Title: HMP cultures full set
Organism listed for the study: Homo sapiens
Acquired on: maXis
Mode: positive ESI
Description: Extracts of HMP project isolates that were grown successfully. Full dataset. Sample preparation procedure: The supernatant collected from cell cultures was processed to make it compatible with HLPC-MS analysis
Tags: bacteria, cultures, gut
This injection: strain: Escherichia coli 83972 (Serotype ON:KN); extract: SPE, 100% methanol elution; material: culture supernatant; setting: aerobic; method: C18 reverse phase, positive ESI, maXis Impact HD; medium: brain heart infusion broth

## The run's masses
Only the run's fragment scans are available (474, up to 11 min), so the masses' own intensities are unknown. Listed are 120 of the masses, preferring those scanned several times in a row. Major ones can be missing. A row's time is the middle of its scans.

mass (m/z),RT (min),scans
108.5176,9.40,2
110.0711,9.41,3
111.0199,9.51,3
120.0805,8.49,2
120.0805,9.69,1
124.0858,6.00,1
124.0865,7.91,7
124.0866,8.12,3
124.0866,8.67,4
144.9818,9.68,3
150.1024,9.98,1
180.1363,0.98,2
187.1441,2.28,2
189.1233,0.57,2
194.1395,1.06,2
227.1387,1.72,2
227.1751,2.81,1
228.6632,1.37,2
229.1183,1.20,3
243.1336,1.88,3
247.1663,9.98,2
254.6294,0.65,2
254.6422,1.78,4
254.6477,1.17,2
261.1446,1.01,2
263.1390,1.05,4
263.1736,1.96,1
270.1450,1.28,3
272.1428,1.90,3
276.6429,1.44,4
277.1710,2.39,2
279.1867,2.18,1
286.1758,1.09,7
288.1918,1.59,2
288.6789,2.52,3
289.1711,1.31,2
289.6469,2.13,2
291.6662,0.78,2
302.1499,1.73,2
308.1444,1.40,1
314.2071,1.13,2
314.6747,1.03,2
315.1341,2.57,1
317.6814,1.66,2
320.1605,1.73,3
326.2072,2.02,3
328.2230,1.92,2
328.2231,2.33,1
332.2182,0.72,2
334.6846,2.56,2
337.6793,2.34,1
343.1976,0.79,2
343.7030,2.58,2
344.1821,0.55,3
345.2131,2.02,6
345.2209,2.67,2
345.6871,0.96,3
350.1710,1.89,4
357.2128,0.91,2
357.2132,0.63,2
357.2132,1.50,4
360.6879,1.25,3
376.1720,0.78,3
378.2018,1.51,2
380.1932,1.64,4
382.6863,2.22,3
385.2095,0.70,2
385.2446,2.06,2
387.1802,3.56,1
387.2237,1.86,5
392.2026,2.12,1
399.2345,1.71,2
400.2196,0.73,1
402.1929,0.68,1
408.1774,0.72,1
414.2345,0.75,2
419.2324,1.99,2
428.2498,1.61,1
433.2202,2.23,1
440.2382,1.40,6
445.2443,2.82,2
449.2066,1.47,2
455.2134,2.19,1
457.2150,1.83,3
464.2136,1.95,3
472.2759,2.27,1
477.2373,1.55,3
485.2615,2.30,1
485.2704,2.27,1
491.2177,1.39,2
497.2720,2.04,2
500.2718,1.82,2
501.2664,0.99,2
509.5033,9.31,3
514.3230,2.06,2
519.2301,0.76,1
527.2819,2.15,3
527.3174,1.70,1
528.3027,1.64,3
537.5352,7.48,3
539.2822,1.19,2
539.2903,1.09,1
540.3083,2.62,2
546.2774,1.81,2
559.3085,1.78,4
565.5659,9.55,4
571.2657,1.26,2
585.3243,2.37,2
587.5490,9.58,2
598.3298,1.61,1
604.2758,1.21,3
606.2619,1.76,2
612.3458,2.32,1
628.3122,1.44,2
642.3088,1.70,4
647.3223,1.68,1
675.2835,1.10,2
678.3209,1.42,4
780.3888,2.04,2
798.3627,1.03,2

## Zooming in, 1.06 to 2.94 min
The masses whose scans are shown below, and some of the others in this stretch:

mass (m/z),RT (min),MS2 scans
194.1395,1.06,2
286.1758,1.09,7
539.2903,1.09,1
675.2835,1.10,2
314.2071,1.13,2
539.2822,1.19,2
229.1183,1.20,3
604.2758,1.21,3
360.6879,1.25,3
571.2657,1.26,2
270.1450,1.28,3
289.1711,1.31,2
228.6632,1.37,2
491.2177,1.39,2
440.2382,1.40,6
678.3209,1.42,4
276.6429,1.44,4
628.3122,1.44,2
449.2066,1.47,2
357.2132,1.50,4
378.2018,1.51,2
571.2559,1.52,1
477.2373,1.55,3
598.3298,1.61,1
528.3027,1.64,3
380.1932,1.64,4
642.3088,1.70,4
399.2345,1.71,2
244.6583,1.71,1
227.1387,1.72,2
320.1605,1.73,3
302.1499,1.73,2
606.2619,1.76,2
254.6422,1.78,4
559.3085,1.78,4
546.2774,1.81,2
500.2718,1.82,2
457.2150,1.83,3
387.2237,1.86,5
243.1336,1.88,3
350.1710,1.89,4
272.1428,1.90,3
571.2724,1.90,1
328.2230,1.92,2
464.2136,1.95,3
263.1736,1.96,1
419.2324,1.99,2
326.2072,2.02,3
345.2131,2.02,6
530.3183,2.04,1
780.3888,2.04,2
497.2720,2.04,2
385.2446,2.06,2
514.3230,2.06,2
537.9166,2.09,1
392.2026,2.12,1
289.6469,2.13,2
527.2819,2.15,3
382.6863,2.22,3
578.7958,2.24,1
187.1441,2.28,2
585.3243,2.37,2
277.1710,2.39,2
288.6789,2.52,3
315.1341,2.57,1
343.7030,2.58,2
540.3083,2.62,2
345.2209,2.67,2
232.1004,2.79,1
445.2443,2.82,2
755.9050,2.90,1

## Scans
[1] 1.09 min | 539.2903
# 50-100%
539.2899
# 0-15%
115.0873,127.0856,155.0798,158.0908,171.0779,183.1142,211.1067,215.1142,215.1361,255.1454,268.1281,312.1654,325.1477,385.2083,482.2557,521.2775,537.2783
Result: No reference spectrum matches. No confident formula. Precursor loses H2O to 521.2775. Low-mass fragments fit 115.0873 C5H11N2O+.

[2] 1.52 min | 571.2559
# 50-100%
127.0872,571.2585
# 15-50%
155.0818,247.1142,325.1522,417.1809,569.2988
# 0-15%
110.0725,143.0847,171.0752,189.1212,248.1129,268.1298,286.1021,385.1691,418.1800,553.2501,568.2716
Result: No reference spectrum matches. No confident formula. Low-mass fragments fit 143.0847 C11H11+, 127.0872 C6H11N2O+.

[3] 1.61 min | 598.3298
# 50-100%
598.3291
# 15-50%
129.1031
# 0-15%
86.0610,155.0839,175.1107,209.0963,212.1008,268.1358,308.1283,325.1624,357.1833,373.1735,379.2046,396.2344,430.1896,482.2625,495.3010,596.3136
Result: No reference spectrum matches. No confident formula. Low-mass fragments fit 86.0610 C4H8NO+.

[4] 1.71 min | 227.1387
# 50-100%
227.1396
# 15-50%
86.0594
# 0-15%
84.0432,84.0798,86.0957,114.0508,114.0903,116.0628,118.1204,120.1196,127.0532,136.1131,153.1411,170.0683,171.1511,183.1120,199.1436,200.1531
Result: Ion C11H19N2O3+, likely [M+H]+ of C11H18N2O3; structure open. Confidence 0.93.
Fragment ions: 84.0432 C4H6NO+ | 84.0798 C5H10N+ | 86.0594 C4H8NO+ | 86.0957 C5H12N+ | 114.0903 C6H12NO+ | 116.0628 C9H8+• | 127.0532 C10H7+ | 170.0683 C7H10N2O3+• | 183.1120 C9H15N2O2+ (C2H4O lost) | 199.1436 C10H19N2O2+ (CO lost) | 227.1396 precursor
Candidates for C11H18N2O3 [M+H]+, with the chance of each: 0.08 CCC(C)C1NC(=O)C2CC(O)CN2C1=O | 0.06 cyclo(L-Leu-L-4-Hyp), CC(C)CC1NC(=O)C2CC(O)CN2C1=O | 0.86 something else

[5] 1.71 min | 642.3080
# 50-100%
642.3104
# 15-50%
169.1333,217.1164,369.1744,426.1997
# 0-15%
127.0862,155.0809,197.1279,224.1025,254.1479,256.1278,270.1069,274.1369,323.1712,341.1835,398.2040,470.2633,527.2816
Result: Ion C27H44N7O11+, likely [M+H]+ of C27H43N7O11; structure open. Confidence 0.78.
Fragment ions: 127.0862 C6H11N2O+ | 155.0809 C7H11N2O2+ | 169.1333 C9H17N2O+ | 197.1279 C10H17N2O2+ | 224.1025 C10H14N3O3+ | 426.1997 C18H28N5O7+ | 527.2816 C23H39N6O8+ | 642.3104 precursor

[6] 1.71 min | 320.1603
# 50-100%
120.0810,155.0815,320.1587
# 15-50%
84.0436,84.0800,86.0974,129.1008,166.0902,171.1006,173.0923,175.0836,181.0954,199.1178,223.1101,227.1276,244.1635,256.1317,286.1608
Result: Ion C16H22N3O4+, likely [M+H]+ of C16H21N3O4; structure open. A better scan would help confirm this. Confidence 0.75.
Fragment ions: 84.0436 C4H6NO+ | 84.0800 C5H10N+ | 86.0974 C5H12N+ | 120.0810 C8H10N+ | 155.0815 C7H11N2O2+ | 171.1006 C9H15O3+ | 173.0923 C7H13N2O3+ | 181.0954 C9H13N2O2+ | 223.1101 C14H13N3+• | 227.1276 C12H19O4+ (C4H3N3 lost) | 320.1587 precursor
Candidates for C16H21N3O4 [M+H]+, with the chance of each: 0.10 Phe-Pro-Gly, NC(Cc1ccccc1)C(=O)N1CCCC1C(=O)NCC(=O)O | 0.90 something else

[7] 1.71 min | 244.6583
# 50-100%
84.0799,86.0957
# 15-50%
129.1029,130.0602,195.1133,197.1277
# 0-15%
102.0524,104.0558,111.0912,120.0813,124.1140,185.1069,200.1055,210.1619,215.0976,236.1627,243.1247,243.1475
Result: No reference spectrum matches. No confident formula.

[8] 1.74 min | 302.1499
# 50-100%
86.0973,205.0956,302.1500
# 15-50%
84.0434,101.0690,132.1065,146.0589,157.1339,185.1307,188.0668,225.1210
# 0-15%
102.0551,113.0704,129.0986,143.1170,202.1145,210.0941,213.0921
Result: Tentative composition C16H20N3O3+. Confidence 0.60.
Fragment ions: 84.0434 C4H6NO+ | 86.0973 C5H12N+ | 102.0551 C4H8NO2+ | 113.0704 C5H9N2O+ | 143.1170 C7H15N2O+ | 146.0589 C9H8NO+ | 185.1307 C14H17+ | 205.0956 C11H13N2O2+ (C5H7NO lost) | 225.1210 C11H17N2O3+ (C5H3N lost) | 302.1500 precursor
Candidates for C16H19N3O3 [M+H]+, with the chance of each: 0.10 prolyltryptophan, O=C(O)C(Cc1c[nH]c2ccccc12)NC(=O)C1CCCN1 | 0.90 something else

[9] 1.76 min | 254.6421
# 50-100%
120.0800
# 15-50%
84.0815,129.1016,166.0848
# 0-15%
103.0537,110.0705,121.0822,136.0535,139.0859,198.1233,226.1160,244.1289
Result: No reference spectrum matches. No confident formula.

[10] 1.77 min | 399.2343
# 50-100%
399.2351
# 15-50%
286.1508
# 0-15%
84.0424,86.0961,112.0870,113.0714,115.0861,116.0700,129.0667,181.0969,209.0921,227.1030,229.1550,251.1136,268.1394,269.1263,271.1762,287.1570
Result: Ion C17H31N6O5+, likely [M+H]+ of C17H30N6O5; structure open. Confidence 0.74.
Fragment ions: 86.0961 C5H12N+ | 112.0870 C5H10N3+ | 113.0714 C5H9N2O+ | 115.0861 C5H11N2O+ | 116.0700 C5H10NO2+ | 129.0667 C5H9N2O2+ | 181.0969 C9H13N2O2+ | 209.0921 C10H13N2O3+ | 227.1030 C10H15N2O4+ | 229.1550 C11H21N2O3+ | 251.1136 C11H15N4O3+ | 268.1394 C11H18N5O3+ | 271.1762 C12H23N4O3+ | 286.1508 C11H20N5O4+ | 399.2351 precursor

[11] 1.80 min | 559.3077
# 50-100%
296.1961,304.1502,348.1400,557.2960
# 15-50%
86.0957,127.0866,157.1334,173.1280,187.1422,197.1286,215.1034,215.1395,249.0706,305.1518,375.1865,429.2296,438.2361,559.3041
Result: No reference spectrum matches. No confident formula. Low-mass fragments fit 86.0957 C5H12N+. Possible markers: 86.0957 (leucine or isoleucine immonium).

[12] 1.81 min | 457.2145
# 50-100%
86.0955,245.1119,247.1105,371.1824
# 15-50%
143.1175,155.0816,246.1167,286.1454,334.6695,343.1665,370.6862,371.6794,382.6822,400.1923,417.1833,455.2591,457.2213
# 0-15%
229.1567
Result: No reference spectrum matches. No confident formula. Low-mass fragments fit 86.0955 C5H12N+. Possible markers: 86.0955 (leucine or isoleucine immonium).

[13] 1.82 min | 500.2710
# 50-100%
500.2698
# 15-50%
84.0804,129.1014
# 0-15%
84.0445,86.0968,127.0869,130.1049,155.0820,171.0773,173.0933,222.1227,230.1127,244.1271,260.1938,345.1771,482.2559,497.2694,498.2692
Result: Tentative composition C22H38N5O8+. Confidence 0.58.
Fragment ions: 84.0445 C4H6NO+ | 84.0804 C5H10N+ | 86.0968 C5H12N+ | 127.0869 C6H11N2O+ | 155.0820 C7H11N2O2+ | 171.0773 C10H9N3+• | 173.0933 C10H11N3+• | 222.1227 C11H16N3O2+ | 230.1127 C9H16N3O4+ | 244.1271 C10H18N3O4+ | 345.1771 C14H25N4O6+ | 482.2559 C22H36N5O7+ (H2O lost) | 500.2698 precursor

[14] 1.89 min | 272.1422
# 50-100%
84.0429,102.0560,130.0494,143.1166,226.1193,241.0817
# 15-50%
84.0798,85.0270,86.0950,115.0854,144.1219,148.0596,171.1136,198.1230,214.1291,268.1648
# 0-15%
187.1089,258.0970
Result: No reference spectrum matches. No confident formula. Low-mass fragments fit 115.0854 C5H11N2O+, 86.0950 C5H12N+, 84.0798 C5H10N+. Possible markers: 86.0950 (leucine or isoleucine immonium), 84.0798 (lysine or pipecolate immonium).

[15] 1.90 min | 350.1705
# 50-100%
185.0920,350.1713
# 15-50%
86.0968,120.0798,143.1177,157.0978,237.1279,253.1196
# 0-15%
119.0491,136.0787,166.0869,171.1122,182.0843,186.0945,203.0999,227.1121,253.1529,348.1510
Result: Ion C17H24N3O5+, likely [M+H]+ of C17H23N3O5; structure open. Confidence 0.80.
Fragment ions: 86.0968 C5H12N+ | 119.0491 C8H7O+ | 120.0798 C8H10N+ | 143.1177 C7H15N2O+ | 157.0978 C7H13N2O2+ | 166.0869 C9H12NO2+ | 171.1122 C8H15N2O2+ | 185.0920 C8H13N2O3+ | 253.1196 C15H15N3O+• | 253.1529 C13H21N2O3+ (C4H3NO2 lost) | 350.1713 precursor
Candidates for C17H23N3O5 [M+H]+, with the chance of each: 0.05 Pro-Ser-Phe, O=C(O)C(Cc1ccccc1)NC(=O)C(CO)NC(=O)C1CCCN1 | 0.05 CC(NC(=O)C1CC(O)CN1)C(=O)NC(Cc1ccccc1)C(=O)O (in silico) | 0.90 something else

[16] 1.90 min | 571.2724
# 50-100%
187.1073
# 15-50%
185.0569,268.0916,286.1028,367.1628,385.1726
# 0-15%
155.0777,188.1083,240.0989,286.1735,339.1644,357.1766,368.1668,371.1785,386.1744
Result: Ion C24H39N6O10+, likely [M+H]+ of C24H38N6O10; structure open. Confidence 0.80.
Fragment ions: 185.0569 C8H5N6+ | 187.1073 C8H15N2O3+ | 268.0916 C11H14N3O5+ | 286.1028 C11H16N3O6+

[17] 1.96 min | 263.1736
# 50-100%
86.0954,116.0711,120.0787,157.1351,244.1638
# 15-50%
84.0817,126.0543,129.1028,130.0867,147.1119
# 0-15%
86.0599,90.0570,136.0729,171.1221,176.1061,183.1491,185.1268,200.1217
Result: Tentative composition C15H23N2O2+. A better scan would help confirm this. Confidence 0.60.
Fragment ions: 84.0817 C5H10N+ | 86.0599 C4H8NO+ | 86.0954 C5H12N+ | 116.0711 C5H10NO2+ | 126.0543 C6H8NO2+ | 130.0867 C6H12NO2+ | 147.1119 C6H15N2O2+ | 176.1061 C11H14NO+ (C4H9NO lost) | 183.1491 C10H19N2O+ (C5H4O lost) | 185.1268 C9H17N2O2+ (C6H6 lost)

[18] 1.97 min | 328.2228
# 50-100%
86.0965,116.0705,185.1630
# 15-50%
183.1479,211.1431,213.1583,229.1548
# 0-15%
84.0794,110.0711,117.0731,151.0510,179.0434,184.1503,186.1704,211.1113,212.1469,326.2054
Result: Ion C16H30N3O4+, likely [M+H]+ of C16H29N3O4; structure open. Confidence 0.99.
Fragment ions: 84.0794 C5H10N+ | 86.0965 C5H12N+ | 110.0711 C5H8N3+ | 116.0705 C5H10NO2+ | 151.0510 C7H7N2O2+ | 179.0434 C8H7N2O3+ | 183.1479 C10H19N2O+ | 185.1630 C10H21N2O+ | 211.1431 C11H19N2O2+ | 213.1583 C11H21N2O2+ | 229.1548 C11H21N2O3+ (C5H9NO lost)
Candidates for C16H29N3O4 [M+H]+, with the chance of each: 0.29 Val-Leu-Pro, CC(C)CC(NC(=O)C(N)C(C)C)C(=O)N1CCCC1C(=O)O | 0.15 Val-Ile-Pro, CCC(C)C(NC(=O)C(N)C(C)C)C(=O)N1CCCC1C(=O)O | 0.03 Ile-Val-Pro, CCC(C)C(N)C(=O)NC(C(=O)N1CCCC1C(=O)O)C(C)C | 0.03 Leu-Val-Pro, CC(C)CC(N)C(=O)NC(C(=O)N1CCCC1C(=O)O)C(C)C | 0.50 something else

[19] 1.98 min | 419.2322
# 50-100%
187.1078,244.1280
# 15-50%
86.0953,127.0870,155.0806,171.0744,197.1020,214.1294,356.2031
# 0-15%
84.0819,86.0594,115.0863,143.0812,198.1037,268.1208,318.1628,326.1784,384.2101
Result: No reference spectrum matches. No confident formula. Low-mass fragments fit 127.0870 C6H11N2O+, 115.0863 C5H11N2O+, 86.0953 C5H12N+, 86.0594 C4H8NO+. Possible markers: 86.0953 (leucine or isoleucine immonium).

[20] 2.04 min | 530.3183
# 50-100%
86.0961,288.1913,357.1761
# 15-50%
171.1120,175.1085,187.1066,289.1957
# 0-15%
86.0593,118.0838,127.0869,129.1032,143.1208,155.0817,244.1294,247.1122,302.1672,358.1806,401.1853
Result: Tentative composition C24H44N5O8+. Confidence 0.51.
Fragment ions: 86.0593 C4H8NO+ | 86.0961 C5H12N+ | 127.0869 C6H11N2O+ | 155.0817 C7H11N2O2+ | 171.1120 C8H15N2O2+ | 175.1085 C7H15N2O3+ | 187.1066 C8H15N2O3+ | 244.1294 C10H18N3O4+ | 247.1122 C18H15O+ | 288.1913 C13H26N3O4+ | 302.1672 C8H24N5O7+ | 357.1761 C15H25N4O6+

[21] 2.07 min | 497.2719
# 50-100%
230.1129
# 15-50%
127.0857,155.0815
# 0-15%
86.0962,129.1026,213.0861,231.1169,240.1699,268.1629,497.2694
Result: [M+H]+ of C22H36N6O7; a weak lead is CCC(C)C(NC(=O)C1CCCN1C(=O)CN)C(=O)N1CCCC1C(=O)NC(CC(N)=O)C(=O)O or something close to it. Confidence 0.52.
Fragment ions: 86.0962 C5H12N+ | 127.0857 C6H11N2O+ | 155.0815 C7H11N2O2+ | 230.1129 C9H16N3O4+ | 240.1699 C12H22N3O2+ | 497.2694 precursor

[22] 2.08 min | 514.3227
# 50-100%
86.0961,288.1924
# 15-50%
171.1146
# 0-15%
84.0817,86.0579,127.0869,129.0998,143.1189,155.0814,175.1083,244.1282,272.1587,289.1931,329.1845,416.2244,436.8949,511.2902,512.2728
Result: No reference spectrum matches. No confident formula. Low-mass fragments fit 127.0869 C6H11N2O+, 86.0961 C5H12N+, 84.0817 C5H10N+. Possible markers: 86.0961 (leucine or isoleucine immonium).

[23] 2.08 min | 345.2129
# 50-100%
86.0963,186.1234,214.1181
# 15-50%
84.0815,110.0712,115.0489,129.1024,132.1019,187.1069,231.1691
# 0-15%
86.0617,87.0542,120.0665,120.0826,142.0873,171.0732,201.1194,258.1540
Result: Tentative composition C15H29N4O5+. Confidence 0.84.
Fragment ions: 84.0815 C5H10N+ | 86.0963 C5H12N+ | 87.0542 C3H7N2O+ | 110.0712 C5H8N3+ | 115.0489 C4H7N2O2+ | 132.1019 C6H14NO2+ | 186.1234 C8H16N3O2+ | 187.1069 C8H15N2O3+ | 214.1181 C9H16N3O3+ | 231.1691 C11H23N2O3+
Candidates for C15H28N4O5 [M+H]+, with the chance of each: 0.08 Asn-Val-Leu, CC(C)CC(NC(=O)C(NC(=O)C(N)CC(N)=O)C(C)C)C(=O)O | 0.05 Asn-Val-Ile, CCC(C)C(NC(=O)C(NC(=O)C(N)CC(N)=O)C(C)C)C(=O)O | 0.04 CC(C)CC(NC(=O)C(NC(=O)CNC(=O)CN)C(C)C)C(=O)O (in silico) | 0.03 CCC(C)C(NC(=O)C(NC(=O)CNC(=O)CN)C(C)C)C(=O)O (in silico) | 0.80 something else

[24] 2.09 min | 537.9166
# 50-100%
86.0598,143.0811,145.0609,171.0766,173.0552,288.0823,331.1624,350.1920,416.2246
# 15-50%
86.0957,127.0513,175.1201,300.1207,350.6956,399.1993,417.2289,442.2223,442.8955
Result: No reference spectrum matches. No confident formula. Low-mass fragments fit 86.0957 C5H12N+, 86.0598 C4H8NO+. Possible markers: 86.0957 (leucine or isoleucine immonium).

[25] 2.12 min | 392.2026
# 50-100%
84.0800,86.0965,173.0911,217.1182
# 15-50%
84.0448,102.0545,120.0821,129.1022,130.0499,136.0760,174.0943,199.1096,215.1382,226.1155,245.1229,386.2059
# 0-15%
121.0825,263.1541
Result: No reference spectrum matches. No confident formula. Low-mass fragments fit 136.0760 C8H10NO+, 130.0499 C5H8NO3+, 102.0545 C4H8NO2+, 86.0965 C5H12N+, 84.0800 C5H10N+, 84.0448 C4H6NO+. Possible markers: 136.0760 (tyrosine immonium), 86.0965 (leucine or isoleucine immonium), 84.0800 (lysine or pipecolate immonium).

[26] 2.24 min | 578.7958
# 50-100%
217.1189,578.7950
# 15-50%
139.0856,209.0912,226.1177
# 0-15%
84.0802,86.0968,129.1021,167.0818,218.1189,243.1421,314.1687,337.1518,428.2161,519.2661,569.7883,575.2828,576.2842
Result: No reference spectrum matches. No confident formula. Low-mass fragments fit 86.0968 C5H12N+, 84.0802 C5H10N+.

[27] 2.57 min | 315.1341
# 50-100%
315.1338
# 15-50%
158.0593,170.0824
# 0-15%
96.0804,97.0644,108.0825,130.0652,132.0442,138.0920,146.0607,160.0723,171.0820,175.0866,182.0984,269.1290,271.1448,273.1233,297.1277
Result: Ion C17H19N2O4+, likely [M+H]+ of C17H18N2O4; structure open. Confidence 0.84.
Fragment ions: 96.0804 C6H10N+ | 97.0644 C6H9O+ | 130.0652 C9H8N+ | 132.0442 C8H6NO+ | 138.0920 C8H12NO+ | 146.0607 C9H8NO+ | 158.0593 C10H8NO+ | 170.0824 C11H10N2+• | 175.0866 C10H11N2O+ | 269.1290 C16H17N2O2+ (CH2O2 lost) | 271.1448 C16H19N2O2+ (CO2 lost) | 273.1233 C15H17N2O3+ (C2H2O lost) | 315.1338 precursor

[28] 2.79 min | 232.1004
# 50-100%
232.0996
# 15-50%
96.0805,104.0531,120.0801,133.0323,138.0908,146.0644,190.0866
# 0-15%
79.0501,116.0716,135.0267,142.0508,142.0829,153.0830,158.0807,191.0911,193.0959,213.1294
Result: Ion C10H18NO3S+, likely [M+H]+ of C10H17NO3S; structure open. Confidence 0.74.
Fragment ions: 96.0805 C6H10N+ | 104.0531 C4H10NS+ | 120.0801 C8H10N+ | 133.0323 C5H9O2S+ (C5H9NO lost) | 135.0267 C8H7S+ | 138.0908 C8H12NO+ (C2H6O2S lost) | 158.0807 C7H12NO3+ (C3H6S lost) | 232.0996 precursor
Candidates for C10H17NO3S [M+H]+, with the chance of each: 0.11 4-methylsulfanyl-2-(pent-4-enoylamino)butanoic acid, C=CCCC(=O)NC(CCSC)C(=O)O | 0.07 CSCCC(NC(=O)CC1CC1)C(=O)O | 0.05 2-(3-methylbut-2-enoylamino)-4-methylsulfanylbutanoic acid, CSCCC(NC(=O)C=C(C)C)C(=O)O | 0.04 CCC=CC(=O)NC(CCSC)C(=O)O (in silico) | 0.03 2-(cyclobutanecarbonylamino)-4-methylsulfanylbutanoic acid, CSCCC(NC(=O)C1CCC1)C(=O)O (in silico) | 0.70 something else

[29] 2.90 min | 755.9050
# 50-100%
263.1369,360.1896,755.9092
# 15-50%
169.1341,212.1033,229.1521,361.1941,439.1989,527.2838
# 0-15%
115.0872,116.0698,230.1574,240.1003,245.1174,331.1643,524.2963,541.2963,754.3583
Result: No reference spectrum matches. No confident formula. Low-mass fragments fit 169.1341 C9H17N2O+, 116.0698 C5H10NO2+, 115.0872 C5H11N2O+.

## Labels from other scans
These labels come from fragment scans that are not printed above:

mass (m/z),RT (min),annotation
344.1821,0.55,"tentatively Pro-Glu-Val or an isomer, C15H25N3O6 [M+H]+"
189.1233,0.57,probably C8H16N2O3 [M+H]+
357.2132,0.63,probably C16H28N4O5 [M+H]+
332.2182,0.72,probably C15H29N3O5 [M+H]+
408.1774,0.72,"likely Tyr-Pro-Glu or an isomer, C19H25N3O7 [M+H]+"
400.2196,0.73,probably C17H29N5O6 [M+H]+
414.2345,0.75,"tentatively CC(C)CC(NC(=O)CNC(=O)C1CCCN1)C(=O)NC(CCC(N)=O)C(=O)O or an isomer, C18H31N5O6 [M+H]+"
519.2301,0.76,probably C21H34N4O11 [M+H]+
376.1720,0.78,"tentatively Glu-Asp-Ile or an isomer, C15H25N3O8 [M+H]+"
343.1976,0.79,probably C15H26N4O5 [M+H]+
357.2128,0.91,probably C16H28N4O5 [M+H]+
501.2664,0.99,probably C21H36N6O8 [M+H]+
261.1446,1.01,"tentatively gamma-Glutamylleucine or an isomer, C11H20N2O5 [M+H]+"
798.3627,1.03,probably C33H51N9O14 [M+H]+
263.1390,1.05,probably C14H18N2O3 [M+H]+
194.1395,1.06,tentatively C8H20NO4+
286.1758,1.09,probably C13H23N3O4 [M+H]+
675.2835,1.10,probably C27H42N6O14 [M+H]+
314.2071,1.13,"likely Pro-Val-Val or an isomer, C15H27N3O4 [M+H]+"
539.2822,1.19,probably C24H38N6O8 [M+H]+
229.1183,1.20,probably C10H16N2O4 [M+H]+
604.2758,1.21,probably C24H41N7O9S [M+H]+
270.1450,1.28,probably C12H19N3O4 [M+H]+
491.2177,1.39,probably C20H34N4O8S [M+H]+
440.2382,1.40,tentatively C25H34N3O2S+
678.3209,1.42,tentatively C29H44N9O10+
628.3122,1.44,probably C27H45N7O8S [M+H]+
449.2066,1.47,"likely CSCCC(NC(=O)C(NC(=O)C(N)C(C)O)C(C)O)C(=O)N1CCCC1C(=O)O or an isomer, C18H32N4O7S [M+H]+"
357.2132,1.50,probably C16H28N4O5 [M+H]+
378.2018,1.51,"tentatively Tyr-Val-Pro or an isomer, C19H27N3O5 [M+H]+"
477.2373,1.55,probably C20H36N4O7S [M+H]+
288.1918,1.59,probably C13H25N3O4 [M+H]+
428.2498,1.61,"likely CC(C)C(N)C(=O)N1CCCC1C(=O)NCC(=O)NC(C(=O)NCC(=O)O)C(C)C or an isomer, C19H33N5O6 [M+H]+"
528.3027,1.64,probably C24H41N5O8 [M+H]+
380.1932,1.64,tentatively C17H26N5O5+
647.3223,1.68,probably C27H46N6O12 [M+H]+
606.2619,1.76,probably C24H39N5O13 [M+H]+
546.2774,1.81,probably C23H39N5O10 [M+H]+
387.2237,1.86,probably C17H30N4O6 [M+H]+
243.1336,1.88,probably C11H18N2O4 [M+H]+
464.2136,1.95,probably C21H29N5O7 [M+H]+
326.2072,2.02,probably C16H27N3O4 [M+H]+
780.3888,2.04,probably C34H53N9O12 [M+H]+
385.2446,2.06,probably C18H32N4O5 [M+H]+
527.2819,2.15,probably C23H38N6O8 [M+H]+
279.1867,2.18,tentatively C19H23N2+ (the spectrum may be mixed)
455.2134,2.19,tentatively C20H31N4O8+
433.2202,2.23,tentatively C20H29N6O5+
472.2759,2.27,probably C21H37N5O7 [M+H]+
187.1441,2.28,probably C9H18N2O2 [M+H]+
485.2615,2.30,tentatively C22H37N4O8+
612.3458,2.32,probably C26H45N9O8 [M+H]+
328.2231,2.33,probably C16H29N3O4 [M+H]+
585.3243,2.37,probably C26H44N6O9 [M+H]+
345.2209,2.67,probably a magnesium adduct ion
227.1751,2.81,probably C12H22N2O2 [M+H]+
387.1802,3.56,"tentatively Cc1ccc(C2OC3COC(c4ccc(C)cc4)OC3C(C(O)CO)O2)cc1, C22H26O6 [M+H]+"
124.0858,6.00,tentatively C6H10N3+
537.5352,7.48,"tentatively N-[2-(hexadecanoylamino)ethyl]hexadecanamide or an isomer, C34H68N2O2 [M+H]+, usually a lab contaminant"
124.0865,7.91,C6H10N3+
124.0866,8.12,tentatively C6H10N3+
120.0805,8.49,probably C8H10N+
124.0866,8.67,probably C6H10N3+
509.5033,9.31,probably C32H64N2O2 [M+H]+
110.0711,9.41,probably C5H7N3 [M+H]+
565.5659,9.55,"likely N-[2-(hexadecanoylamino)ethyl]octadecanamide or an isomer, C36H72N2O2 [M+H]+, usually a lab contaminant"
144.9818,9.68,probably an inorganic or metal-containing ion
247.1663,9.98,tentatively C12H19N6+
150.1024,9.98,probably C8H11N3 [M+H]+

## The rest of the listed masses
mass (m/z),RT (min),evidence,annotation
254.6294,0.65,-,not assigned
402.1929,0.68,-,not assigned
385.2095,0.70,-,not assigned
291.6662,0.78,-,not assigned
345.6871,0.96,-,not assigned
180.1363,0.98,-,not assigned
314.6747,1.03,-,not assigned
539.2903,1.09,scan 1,not assigned
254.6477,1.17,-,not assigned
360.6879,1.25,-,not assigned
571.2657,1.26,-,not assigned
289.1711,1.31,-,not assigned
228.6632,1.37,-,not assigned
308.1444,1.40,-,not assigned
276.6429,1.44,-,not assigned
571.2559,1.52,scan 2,not assigned
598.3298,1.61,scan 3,not assigned
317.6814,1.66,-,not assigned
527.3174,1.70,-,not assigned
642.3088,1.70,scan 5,probably C27H43N7O11 [M+H]+
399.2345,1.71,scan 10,probably C17H30N6O5 [M+H]+
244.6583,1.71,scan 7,not assigned
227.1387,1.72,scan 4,probably C11H18N2O3 [M+H]+
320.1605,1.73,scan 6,probably C16H21N3O4 [M+H]+
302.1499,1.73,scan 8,tentatively C16H20N3O3+
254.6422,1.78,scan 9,not assigned
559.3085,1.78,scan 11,not assigned
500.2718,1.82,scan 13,tentatively C22H38N5O8+
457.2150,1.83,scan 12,not assigned
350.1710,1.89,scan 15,probably C17H23N3O5 [M+H]+
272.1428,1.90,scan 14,not assigned
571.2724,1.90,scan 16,probably C24H38N6O10 [M+H]+
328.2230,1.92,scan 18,probably C16H29N3O4 [M+H]+
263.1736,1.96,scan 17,tentatively C15H23N2O2+
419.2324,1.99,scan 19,not assigned
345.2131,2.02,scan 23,tentatively C15H29N4O5+
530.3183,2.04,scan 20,tentatively C24H44N5O8+
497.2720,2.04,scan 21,"tentatively CCC(C)C(NC(=O)C1CCCN1C(=O)CN)C(=O)N1CCCC1C(=O)NC(CC(N)=O)C(=O)O or an isomer, C22H36N6O7 [M+H]+"
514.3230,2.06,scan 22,not assigned
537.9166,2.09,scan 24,not assigned
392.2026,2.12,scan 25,not assigned
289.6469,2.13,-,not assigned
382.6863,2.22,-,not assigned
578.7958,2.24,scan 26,not assigned
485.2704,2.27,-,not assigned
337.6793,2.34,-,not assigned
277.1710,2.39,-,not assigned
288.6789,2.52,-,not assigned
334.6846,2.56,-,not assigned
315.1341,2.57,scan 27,probably C17H18N2O4 [M+H]+
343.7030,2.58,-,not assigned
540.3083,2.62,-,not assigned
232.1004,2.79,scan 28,probably C10H17NO3S [M+H]+
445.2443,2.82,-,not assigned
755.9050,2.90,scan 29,not assigned
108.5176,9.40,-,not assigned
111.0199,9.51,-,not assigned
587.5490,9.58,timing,"probably [M+Na]+ of the molecule that gives 565.5659 (likely N-[2-(hexadecanoylamino)ethyl]octadecanamide or an isomer), usually a lab contaminant"
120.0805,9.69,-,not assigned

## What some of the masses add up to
- At 9.55 min, 2 masses probably come from one molecule, likely N-[2-(hexadecanoylamino)ethyl]octadecanamide or an isomer (C36H72N2O2), usually a lab contaminant: 565.5659 [M+H]+ and 587.5490 [M+Na]+.